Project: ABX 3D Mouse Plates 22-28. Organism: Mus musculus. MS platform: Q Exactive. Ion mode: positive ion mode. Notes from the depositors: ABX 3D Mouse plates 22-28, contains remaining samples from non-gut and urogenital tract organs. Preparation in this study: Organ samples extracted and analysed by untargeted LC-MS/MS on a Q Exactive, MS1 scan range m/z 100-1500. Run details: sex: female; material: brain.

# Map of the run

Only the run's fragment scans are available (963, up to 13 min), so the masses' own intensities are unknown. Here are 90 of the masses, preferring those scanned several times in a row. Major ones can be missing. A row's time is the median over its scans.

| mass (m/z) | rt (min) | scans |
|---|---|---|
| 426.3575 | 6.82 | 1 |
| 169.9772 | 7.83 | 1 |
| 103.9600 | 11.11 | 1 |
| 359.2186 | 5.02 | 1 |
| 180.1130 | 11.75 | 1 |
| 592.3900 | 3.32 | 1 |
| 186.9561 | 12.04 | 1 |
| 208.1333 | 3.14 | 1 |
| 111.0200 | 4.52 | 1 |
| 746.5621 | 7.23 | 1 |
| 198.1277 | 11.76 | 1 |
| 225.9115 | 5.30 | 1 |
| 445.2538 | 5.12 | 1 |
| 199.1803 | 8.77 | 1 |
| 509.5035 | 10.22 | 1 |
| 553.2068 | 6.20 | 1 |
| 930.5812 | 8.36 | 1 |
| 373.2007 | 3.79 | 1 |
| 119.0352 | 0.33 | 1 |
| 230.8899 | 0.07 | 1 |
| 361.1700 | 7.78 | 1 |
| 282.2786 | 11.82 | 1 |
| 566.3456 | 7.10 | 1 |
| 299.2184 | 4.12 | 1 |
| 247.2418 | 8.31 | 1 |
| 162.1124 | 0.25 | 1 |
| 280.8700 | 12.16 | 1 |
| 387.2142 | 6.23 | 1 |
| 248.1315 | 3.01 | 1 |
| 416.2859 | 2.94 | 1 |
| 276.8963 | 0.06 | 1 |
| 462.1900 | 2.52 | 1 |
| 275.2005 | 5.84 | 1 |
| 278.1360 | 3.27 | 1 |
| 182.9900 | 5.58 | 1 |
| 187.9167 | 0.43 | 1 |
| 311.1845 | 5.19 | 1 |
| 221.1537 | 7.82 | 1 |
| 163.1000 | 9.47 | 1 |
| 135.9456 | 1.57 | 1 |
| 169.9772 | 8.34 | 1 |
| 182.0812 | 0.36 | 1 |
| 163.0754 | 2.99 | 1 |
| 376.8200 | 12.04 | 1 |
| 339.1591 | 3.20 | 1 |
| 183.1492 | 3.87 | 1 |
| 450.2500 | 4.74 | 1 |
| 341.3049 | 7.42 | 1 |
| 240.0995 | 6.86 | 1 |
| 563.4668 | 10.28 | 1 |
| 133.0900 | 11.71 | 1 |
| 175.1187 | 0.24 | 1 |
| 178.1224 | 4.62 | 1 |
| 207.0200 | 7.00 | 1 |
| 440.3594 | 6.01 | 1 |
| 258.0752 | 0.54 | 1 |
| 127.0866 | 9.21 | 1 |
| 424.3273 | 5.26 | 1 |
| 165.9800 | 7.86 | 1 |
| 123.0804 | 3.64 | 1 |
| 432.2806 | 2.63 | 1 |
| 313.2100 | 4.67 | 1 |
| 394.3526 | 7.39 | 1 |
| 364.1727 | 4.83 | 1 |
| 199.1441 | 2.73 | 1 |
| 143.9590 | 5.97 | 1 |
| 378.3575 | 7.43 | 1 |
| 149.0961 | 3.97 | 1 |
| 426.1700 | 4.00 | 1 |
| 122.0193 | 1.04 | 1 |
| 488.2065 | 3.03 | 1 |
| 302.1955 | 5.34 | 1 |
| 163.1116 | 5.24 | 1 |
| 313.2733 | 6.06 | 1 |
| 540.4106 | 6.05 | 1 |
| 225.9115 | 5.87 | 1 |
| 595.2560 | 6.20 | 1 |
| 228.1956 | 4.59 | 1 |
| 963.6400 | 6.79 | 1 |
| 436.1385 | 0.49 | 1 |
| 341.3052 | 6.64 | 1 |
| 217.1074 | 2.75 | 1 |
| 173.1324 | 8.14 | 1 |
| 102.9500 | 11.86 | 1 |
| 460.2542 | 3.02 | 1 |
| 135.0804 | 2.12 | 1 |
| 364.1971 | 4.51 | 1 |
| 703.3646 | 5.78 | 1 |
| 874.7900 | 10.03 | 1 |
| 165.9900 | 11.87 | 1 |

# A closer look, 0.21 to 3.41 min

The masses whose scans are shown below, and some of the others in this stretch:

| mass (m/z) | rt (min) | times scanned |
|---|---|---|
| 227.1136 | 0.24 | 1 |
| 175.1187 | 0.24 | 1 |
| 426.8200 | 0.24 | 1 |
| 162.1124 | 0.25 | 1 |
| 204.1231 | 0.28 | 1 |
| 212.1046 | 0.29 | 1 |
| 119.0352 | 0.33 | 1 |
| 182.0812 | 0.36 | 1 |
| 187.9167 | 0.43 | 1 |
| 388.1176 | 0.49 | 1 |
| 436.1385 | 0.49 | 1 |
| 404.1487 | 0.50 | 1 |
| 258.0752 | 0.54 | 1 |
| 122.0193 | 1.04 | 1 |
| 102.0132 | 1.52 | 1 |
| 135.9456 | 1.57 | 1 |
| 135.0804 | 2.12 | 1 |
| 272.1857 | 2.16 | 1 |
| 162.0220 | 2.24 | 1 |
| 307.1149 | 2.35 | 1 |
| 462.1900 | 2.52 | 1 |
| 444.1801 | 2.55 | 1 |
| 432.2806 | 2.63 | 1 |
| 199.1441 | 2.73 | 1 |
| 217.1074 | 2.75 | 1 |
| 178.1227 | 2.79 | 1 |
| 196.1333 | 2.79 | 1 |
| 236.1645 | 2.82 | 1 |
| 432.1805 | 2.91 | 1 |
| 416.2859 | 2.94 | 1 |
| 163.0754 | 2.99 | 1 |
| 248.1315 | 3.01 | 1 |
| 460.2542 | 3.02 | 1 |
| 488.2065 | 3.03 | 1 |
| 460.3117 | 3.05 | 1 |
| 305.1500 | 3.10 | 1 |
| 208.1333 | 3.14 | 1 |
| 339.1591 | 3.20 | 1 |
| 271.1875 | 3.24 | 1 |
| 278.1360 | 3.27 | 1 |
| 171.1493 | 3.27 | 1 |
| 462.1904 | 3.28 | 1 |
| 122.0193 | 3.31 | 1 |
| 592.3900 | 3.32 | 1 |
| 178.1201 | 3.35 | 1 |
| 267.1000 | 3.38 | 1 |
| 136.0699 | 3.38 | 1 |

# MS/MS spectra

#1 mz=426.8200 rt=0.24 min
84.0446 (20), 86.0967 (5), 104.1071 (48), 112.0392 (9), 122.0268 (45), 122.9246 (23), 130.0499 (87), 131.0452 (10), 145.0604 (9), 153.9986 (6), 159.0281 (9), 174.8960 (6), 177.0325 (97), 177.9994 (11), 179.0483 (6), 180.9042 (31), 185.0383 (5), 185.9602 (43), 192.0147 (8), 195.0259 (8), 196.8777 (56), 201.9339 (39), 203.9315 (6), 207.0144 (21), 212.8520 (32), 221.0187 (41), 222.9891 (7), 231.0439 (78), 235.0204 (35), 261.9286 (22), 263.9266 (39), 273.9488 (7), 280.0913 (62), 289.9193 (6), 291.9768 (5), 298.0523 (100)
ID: Fragments with one fitting formula: 145.0604 C5H9N2O3+, 130.0499 C5H8NO3+, 112.0392 C5H6NO2+, 104.1071 C5H14NO+, 86.0967 C5H12N+, 84.0446 C4H6NO+.

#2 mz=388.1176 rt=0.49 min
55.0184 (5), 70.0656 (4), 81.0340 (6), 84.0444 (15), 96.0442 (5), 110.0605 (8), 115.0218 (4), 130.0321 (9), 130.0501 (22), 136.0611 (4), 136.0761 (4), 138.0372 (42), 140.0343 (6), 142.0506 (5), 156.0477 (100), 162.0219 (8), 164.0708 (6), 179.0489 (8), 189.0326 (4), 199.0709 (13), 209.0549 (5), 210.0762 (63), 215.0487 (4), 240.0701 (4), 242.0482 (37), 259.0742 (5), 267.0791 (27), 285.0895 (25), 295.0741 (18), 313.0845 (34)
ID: Likely formula C15H21N3O7S ([M+H]+, ion C15H22N3O7S+). Class: Carboxylic acids and derivatives.
Assigned peaks: m/z 313.0845 C13H17N2O5S+ loss of C2H5NO2 | m/z 295.0741 C13H15N2O4S+ loss of C2H7NO3 | m/z 285.0895 C12H17N2O4S+ | m/z 267.0791 C12H15N2O3S+ | m/z 259.0742 C10H15N2O4S+ | m/z 242.0482 C10H12NO4S+ | m/z 210.0762 C10H12NO4+ | m/z 209.0549 C9H9N2O4+ | m/z 199.0709 C8H11N2O4+ | m/z 164.0708 C9H10NO2+ | m/z 162.0219 C5H8NO3S+ | m/z 156.0477 C7H10NOS+ | m/z 142.0506 C6H8NO3+ | m/z 140.0343 C6H6NO3+ | m/z 138.0372 C7H8NS+ | m/z 130.0501 C5H8NO3+ | m/z 130.0321 C5H8NOS+ | m/z 115.0218 C5H7OS+ | m/z 110.0605 C6H8NO+ | m/z 96.0442 C5H6NO+ | m/z 84.0444 C4H6NO+ | m/z 81.0340 C5H5O+ | m/z 55.0184 C3H3O+

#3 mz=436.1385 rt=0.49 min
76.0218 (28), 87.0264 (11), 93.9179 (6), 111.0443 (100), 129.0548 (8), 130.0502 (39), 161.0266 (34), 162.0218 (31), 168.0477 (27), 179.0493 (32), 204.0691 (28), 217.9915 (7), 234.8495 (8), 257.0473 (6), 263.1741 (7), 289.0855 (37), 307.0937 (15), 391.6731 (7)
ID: Likely formula C16H25N3O9S ([M+H]+, ion C16H26N3O9S+). Class: Carboxylic acids and derivatives.
Assigned peaks: m/z 307.0937 C14H15N2O6+ | m/z 289.0855 C11H17N2O5S+ | m/z 257.0473 C11H13O5S+ | m/z 204.0691 C8H14NO3S+ | m/z 168.0477 C8H10NOS+ | m/z 162.0218 C5H8NO3S+ | m/z 161.0266 C6H9O3S+ | m/z 130.0502 C5H8NO3+ | m/z 129.0548 C6H9O3+ | m/z 111.0443 C6H7O2+ | m/z 87.0264 C4H7S+ | m/z 76.0218 C2H6NS+

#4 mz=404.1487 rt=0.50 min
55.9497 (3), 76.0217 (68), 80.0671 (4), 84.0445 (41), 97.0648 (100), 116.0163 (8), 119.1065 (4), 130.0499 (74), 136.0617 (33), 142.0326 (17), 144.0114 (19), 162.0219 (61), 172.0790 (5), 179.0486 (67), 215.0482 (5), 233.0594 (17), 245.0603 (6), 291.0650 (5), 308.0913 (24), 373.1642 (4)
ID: Likely formula C16H25N3O7S ([M+H]+, ion C16H26N3O7S+).
Assigned peaks: m/z 308.0913 C10H18N3O6S+ loss of C6H8O | m/z 291.0650 C10H15N2O6S+ | m/z 233.0594 C8H13N2O4S+ | m/z 215.0482 C8H11N2O3S+ | m/z 172.0790 C8H14NOS+ | m/z 162.0219 C5H8NO3S+ | m/z 144.0114 C5H6NO2S+ | m/z 142.0326 C6H8NOS+ | m/z 130.0499 C5H8NO3+ | m/z 116.0163 C4H6NOS+ | m/z 97.0648 C6H9O+ | m/z 84.0445 C4H6NO+ | m/z 76.0217 C2H6NS+

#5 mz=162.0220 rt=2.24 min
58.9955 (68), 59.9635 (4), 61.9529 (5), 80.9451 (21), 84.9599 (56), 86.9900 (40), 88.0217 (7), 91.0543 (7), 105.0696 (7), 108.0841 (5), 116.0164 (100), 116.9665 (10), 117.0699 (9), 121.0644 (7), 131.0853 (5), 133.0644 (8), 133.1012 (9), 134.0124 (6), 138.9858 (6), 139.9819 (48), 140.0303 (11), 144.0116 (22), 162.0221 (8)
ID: Ion formula C5H8NO3S+; adduct and structure open. Class: Carboxylic acids and derivatives.
Possible structures for C5H7NO3S [M+H]+ (probability): 0.14 2-(2-sulfanylidenepropanoylamino)acetic acid, CC(=S)C(=O)NCC(=O)O (in silico) | 0.08 2-(thiirane-2-carbonylamino)acetic acid, O=C(O)CNC(=O)C1CS1 | 0.78 none of these
Assigned peaks: m/z 162.0221 precursor | m/z 144.0116 C5H6NO2S+ loss of H2O | m/z 116.0164 C4H6NOS+ loss of CH2O2 | m/z 88.0217 C3H6NS+ loss of C2H2O3 | m/z 86.9900 C3H3OS+ loss of C2H5NO2 | m/z 58.9955 C2H3S+

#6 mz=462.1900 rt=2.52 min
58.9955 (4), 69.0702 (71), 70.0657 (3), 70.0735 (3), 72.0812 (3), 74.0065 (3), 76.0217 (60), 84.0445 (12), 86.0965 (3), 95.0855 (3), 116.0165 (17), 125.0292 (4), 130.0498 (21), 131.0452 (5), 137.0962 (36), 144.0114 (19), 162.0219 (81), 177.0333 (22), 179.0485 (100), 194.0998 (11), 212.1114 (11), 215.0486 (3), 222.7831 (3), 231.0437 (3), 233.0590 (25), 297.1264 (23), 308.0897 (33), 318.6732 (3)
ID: Level 3: related to the [M+H]+ ion of 4-hydroxynonenal glutathione, CCCCCC(O)C(CC=O)SCC(NC(=O)CCC(N)C(=O)O)C(=O)NCC(=O)O, with -H2 (-2.0157 Da). Ion C19H32N3O8S+, neutral C19H31N3O8S. The link is tentative.
Assigned peaks: m/z 194.0998 C11H16NS+ | m/z 162.0219 C5H8NO3S+ | m/z 137.0962 C9H13O+ | m/z 130.0498 C5H8NO3+ | m/z 116.0165 C4H6NOS+ | m/z 86.0965 C5H12N+ | m/z 84.0445 C4H6NO+ | m/z 76.0217 C2H6NS+ | m/z 74.0065 C2H4NS+

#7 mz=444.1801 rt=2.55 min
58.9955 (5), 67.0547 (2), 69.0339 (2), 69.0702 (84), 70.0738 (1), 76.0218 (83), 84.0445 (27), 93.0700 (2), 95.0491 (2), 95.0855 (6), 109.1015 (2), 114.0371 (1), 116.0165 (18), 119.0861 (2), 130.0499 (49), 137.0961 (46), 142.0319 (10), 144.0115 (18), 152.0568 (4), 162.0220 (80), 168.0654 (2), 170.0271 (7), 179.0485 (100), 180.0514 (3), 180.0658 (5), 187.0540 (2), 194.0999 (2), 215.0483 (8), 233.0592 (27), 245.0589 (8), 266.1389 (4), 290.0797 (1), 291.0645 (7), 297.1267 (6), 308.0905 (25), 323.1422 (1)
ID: Appears at about the same time as scan 6, and the two masses fit one molecule, C19H31N3O8S, as [M+H]+ there and [M+H-H2O]+ here. The ion is then C19H30N3O7S+.
Assigned peaks: m/z 308.0905 C10H18N3O6S+ | m/z 291.0645 C10H15N2O6S+ | m/z 290.0797 C10H16N3O5S+ | m/z 266.1389 C14H20NO4+ | m/z 245.0589 C9H13N2O4S+ | m/z 170.0271 C7H8NO2S+ | m/z 162.0220 C5H8NO3S+ | m/z 144.0115 C5H6NO2S+ | m/z 142.0319 C6H8NOS+ | m/z 137.0961 C9H13O+ | m/z 130.0499 C5H8NO3+ | m/z 116.0165 C4H6NOS+ | m/z 84.0445 C4H6NO+ | m/z 76.0218 C2H6NS+ | m/z 58.9955 C2H3S+

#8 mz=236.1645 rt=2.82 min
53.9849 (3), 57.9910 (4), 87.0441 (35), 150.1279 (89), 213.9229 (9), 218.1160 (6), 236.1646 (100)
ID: Ion formula C14H22NO2+; adduct and structure open.
Assigned peaks: m/z 236.1646 precursor | m/z 150.1279 C10H16N+ loss of C4H6O2 | m/z 87.0441 C4H7O2+

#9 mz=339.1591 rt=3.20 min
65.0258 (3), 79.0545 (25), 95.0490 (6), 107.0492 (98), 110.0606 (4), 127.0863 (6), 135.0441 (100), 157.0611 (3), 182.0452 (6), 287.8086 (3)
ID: Formula candidates: C13H27N2O6S+ 0.12. Fragments with one fitting formula: 107.0492 C7H7O+, 95.0490 C6H7O+, 79.0545 C6H7+.

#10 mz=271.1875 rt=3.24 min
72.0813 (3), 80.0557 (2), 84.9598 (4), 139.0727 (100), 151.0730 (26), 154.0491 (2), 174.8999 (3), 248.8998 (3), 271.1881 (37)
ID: Unassigned.

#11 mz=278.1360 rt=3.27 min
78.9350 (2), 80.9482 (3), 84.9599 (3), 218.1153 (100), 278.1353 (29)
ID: Ion formula C13H21NNaO4+; adduct and structure open.
Assigned peaks: m/z 278.1353 precursor | m/z 218.1153 C11H17NNaO2+ loss of C2H4O2

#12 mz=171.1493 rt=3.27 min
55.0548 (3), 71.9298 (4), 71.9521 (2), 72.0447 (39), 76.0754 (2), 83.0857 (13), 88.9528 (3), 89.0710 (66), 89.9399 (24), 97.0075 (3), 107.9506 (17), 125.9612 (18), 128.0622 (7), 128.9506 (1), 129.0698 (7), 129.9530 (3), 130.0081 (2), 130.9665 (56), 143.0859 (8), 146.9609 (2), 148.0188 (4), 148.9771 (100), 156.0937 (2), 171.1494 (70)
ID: Best ion formula, uncertain: C9H19N2O+. Much of the strong signal is not assigned to this ion.

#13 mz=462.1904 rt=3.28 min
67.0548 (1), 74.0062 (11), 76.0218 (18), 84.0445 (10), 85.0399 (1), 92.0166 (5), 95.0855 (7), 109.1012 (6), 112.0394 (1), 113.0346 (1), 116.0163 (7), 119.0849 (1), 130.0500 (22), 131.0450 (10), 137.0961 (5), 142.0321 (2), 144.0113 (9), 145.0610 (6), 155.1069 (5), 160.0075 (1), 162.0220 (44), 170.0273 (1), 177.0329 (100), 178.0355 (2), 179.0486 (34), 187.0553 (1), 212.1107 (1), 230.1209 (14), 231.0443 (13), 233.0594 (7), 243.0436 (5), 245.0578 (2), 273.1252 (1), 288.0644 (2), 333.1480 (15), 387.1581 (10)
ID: Likely formula C19H31N3O8S ([M+H]+, ion C19H32N3O8S+). Class: Carboxylic acids and derivatives.
Assigned peaks: m/z 387.1581 C17H27N2O6S+ loss of C2H5NO2 | m/z 333.1480 C14H25N2O5S+ | m/z 230.1209 C11H20NO2S+ | m/z 162.0220 C5H8NO3S+ | m/z 155.1069 C9H15O2+ | m/z 145.0610 C5H9N2O3+ | m/z 144.0113 C5H6NO2S+ | m/z 137.0961 C9H13O+ | m/z 131.0450 C4H7N2O3+ | m/z 130.0500 C5H8NO3+ | m/z 116.0163 C4H6NOS+ | m/z 109.1012 C8H13+ | m/z 95.0855 C7H11+ | m/z 92.0166 C2H6NOS+ | m/z 84.0445 C4H6NO+ | m/z 76.0218 C2H6NS+ | m/z 74.0062 C2H4NS+

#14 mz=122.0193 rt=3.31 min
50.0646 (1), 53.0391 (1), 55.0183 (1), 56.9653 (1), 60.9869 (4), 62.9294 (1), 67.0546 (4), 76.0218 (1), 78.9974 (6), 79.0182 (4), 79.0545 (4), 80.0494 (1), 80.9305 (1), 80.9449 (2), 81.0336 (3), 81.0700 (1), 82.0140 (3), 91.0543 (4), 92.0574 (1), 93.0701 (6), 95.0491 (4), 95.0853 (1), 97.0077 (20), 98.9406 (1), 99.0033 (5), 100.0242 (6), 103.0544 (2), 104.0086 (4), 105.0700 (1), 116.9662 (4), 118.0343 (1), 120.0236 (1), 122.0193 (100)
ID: Likely magnesium adduct ion: MgC3H7O2Na+. A better scan would help confirm this.

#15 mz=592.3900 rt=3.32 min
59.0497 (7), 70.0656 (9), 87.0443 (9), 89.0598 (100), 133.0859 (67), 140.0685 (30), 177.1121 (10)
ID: Likely formula C26H54O13 ([M+NH4]+, ion C26H58NO13+). Class: Organooxygen compounds.
Possible structures for C26H54O13 [M+NH4]+ (probability): 0.16 CCOCCOCCOCCOCCOCCOCCOCCOCCOCCOCCOCCOCCO | 0.09 OCCOCCOCCOCCOCCOCCCCOCCOCCOCCOCCOCCOCCO | 0.75 none of these
Assigned peaks: m/z 177.1121 C8H17O4+ | m/z 133.0859 C6H13O3+ | m/z 89.0598 C4H9O2+ | m/z 87.0443 C4H7O2+ | m/z 59.0497 C3H7O+

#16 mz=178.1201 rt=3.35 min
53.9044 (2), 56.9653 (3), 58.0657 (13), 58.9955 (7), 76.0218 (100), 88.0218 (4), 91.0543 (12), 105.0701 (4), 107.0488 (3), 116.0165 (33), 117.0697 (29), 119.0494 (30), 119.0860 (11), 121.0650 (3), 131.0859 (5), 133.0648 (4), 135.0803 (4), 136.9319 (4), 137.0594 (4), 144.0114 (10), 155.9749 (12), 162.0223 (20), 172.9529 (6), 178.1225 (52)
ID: Likely formula C11H15NO ([M+H]+, ion C11H16NO+). Much of the strong signal is not assigned to this ion.

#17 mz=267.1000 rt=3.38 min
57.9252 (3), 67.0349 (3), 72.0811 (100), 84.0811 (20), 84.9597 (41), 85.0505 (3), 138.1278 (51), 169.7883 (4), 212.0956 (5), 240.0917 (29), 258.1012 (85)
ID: Fragments with one fitting formula: 138.1278 C9H16N+, 84.0811 C5H10N+, 72.0811 C4H10N+.

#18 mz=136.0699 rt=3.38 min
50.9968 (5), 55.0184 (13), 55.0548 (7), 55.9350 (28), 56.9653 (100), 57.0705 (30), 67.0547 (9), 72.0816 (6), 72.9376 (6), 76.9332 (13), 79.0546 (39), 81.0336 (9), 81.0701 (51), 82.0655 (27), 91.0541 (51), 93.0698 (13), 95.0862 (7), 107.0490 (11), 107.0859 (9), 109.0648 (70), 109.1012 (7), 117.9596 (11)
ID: No annotation.

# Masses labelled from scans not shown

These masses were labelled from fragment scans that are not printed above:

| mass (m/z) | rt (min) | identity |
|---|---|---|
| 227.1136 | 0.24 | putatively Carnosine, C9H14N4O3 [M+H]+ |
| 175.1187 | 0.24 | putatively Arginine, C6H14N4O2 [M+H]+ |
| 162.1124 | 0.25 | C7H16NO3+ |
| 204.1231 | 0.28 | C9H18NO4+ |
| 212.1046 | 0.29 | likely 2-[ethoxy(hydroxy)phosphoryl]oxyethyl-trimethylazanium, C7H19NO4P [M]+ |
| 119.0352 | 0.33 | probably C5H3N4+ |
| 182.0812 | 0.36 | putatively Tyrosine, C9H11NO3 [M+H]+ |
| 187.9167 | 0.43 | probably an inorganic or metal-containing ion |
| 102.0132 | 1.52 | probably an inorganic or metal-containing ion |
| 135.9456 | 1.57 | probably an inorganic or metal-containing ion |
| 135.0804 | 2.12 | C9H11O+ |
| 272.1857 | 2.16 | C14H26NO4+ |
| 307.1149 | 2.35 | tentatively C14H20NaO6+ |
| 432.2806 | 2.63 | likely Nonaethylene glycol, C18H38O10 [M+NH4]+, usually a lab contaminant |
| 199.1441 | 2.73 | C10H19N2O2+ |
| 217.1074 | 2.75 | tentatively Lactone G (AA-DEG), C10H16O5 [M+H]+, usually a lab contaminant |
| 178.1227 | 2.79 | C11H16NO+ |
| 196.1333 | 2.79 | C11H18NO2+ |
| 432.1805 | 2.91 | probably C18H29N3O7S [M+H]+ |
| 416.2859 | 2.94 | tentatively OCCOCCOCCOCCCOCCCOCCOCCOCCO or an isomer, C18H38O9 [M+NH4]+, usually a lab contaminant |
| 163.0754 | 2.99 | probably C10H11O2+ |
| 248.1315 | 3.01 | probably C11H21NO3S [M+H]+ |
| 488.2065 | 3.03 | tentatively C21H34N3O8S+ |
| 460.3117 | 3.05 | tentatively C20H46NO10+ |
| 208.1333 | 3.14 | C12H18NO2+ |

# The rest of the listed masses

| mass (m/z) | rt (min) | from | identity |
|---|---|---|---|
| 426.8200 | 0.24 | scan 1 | no label |
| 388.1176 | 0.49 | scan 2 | probably C15H21N3O7S [M+H]+ |
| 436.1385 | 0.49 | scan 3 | probably C16H25N3O9S [M+H]+ |
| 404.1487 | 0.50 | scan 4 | probably C16H25N3O7S [M+H]+ |
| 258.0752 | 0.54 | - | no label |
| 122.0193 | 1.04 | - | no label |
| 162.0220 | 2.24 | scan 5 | C5H8NO3S+ |
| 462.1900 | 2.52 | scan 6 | probably C19H31N3O8S [M+H]+ |
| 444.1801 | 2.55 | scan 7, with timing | probably [M+H-H2O]+ of the molecule that gives 462.1900 (C19H31N3O8S) |
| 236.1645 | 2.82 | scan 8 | C14H22NO2+ |
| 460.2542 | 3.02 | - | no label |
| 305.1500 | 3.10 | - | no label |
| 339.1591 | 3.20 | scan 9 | no label |
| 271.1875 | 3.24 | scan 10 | no label |
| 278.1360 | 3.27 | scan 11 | C13H21NNaO4+ |
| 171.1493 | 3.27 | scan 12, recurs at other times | tentatively C9H19N2O+ (the spectrum may be mixed) (perhaps background, or a peak's tail) |
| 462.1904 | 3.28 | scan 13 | probably C19H31N3O8S [M+H]+ |
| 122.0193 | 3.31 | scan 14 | probably a magnesium adduct ion |
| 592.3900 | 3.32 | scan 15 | probably C26H54O13 [M+NH4]+ |
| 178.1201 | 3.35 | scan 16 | probably C11H15NO [M+H]+ (the spectrum may be mixed) |
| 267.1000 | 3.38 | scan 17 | no label |
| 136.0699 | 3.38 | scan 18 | no label |

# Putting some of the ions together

- At 2.52 min, 2 masses probably come from one molecule, C19H31N3O8S: 462.1900 [M+H]+ and 444.1801 [M+H-H2O]+.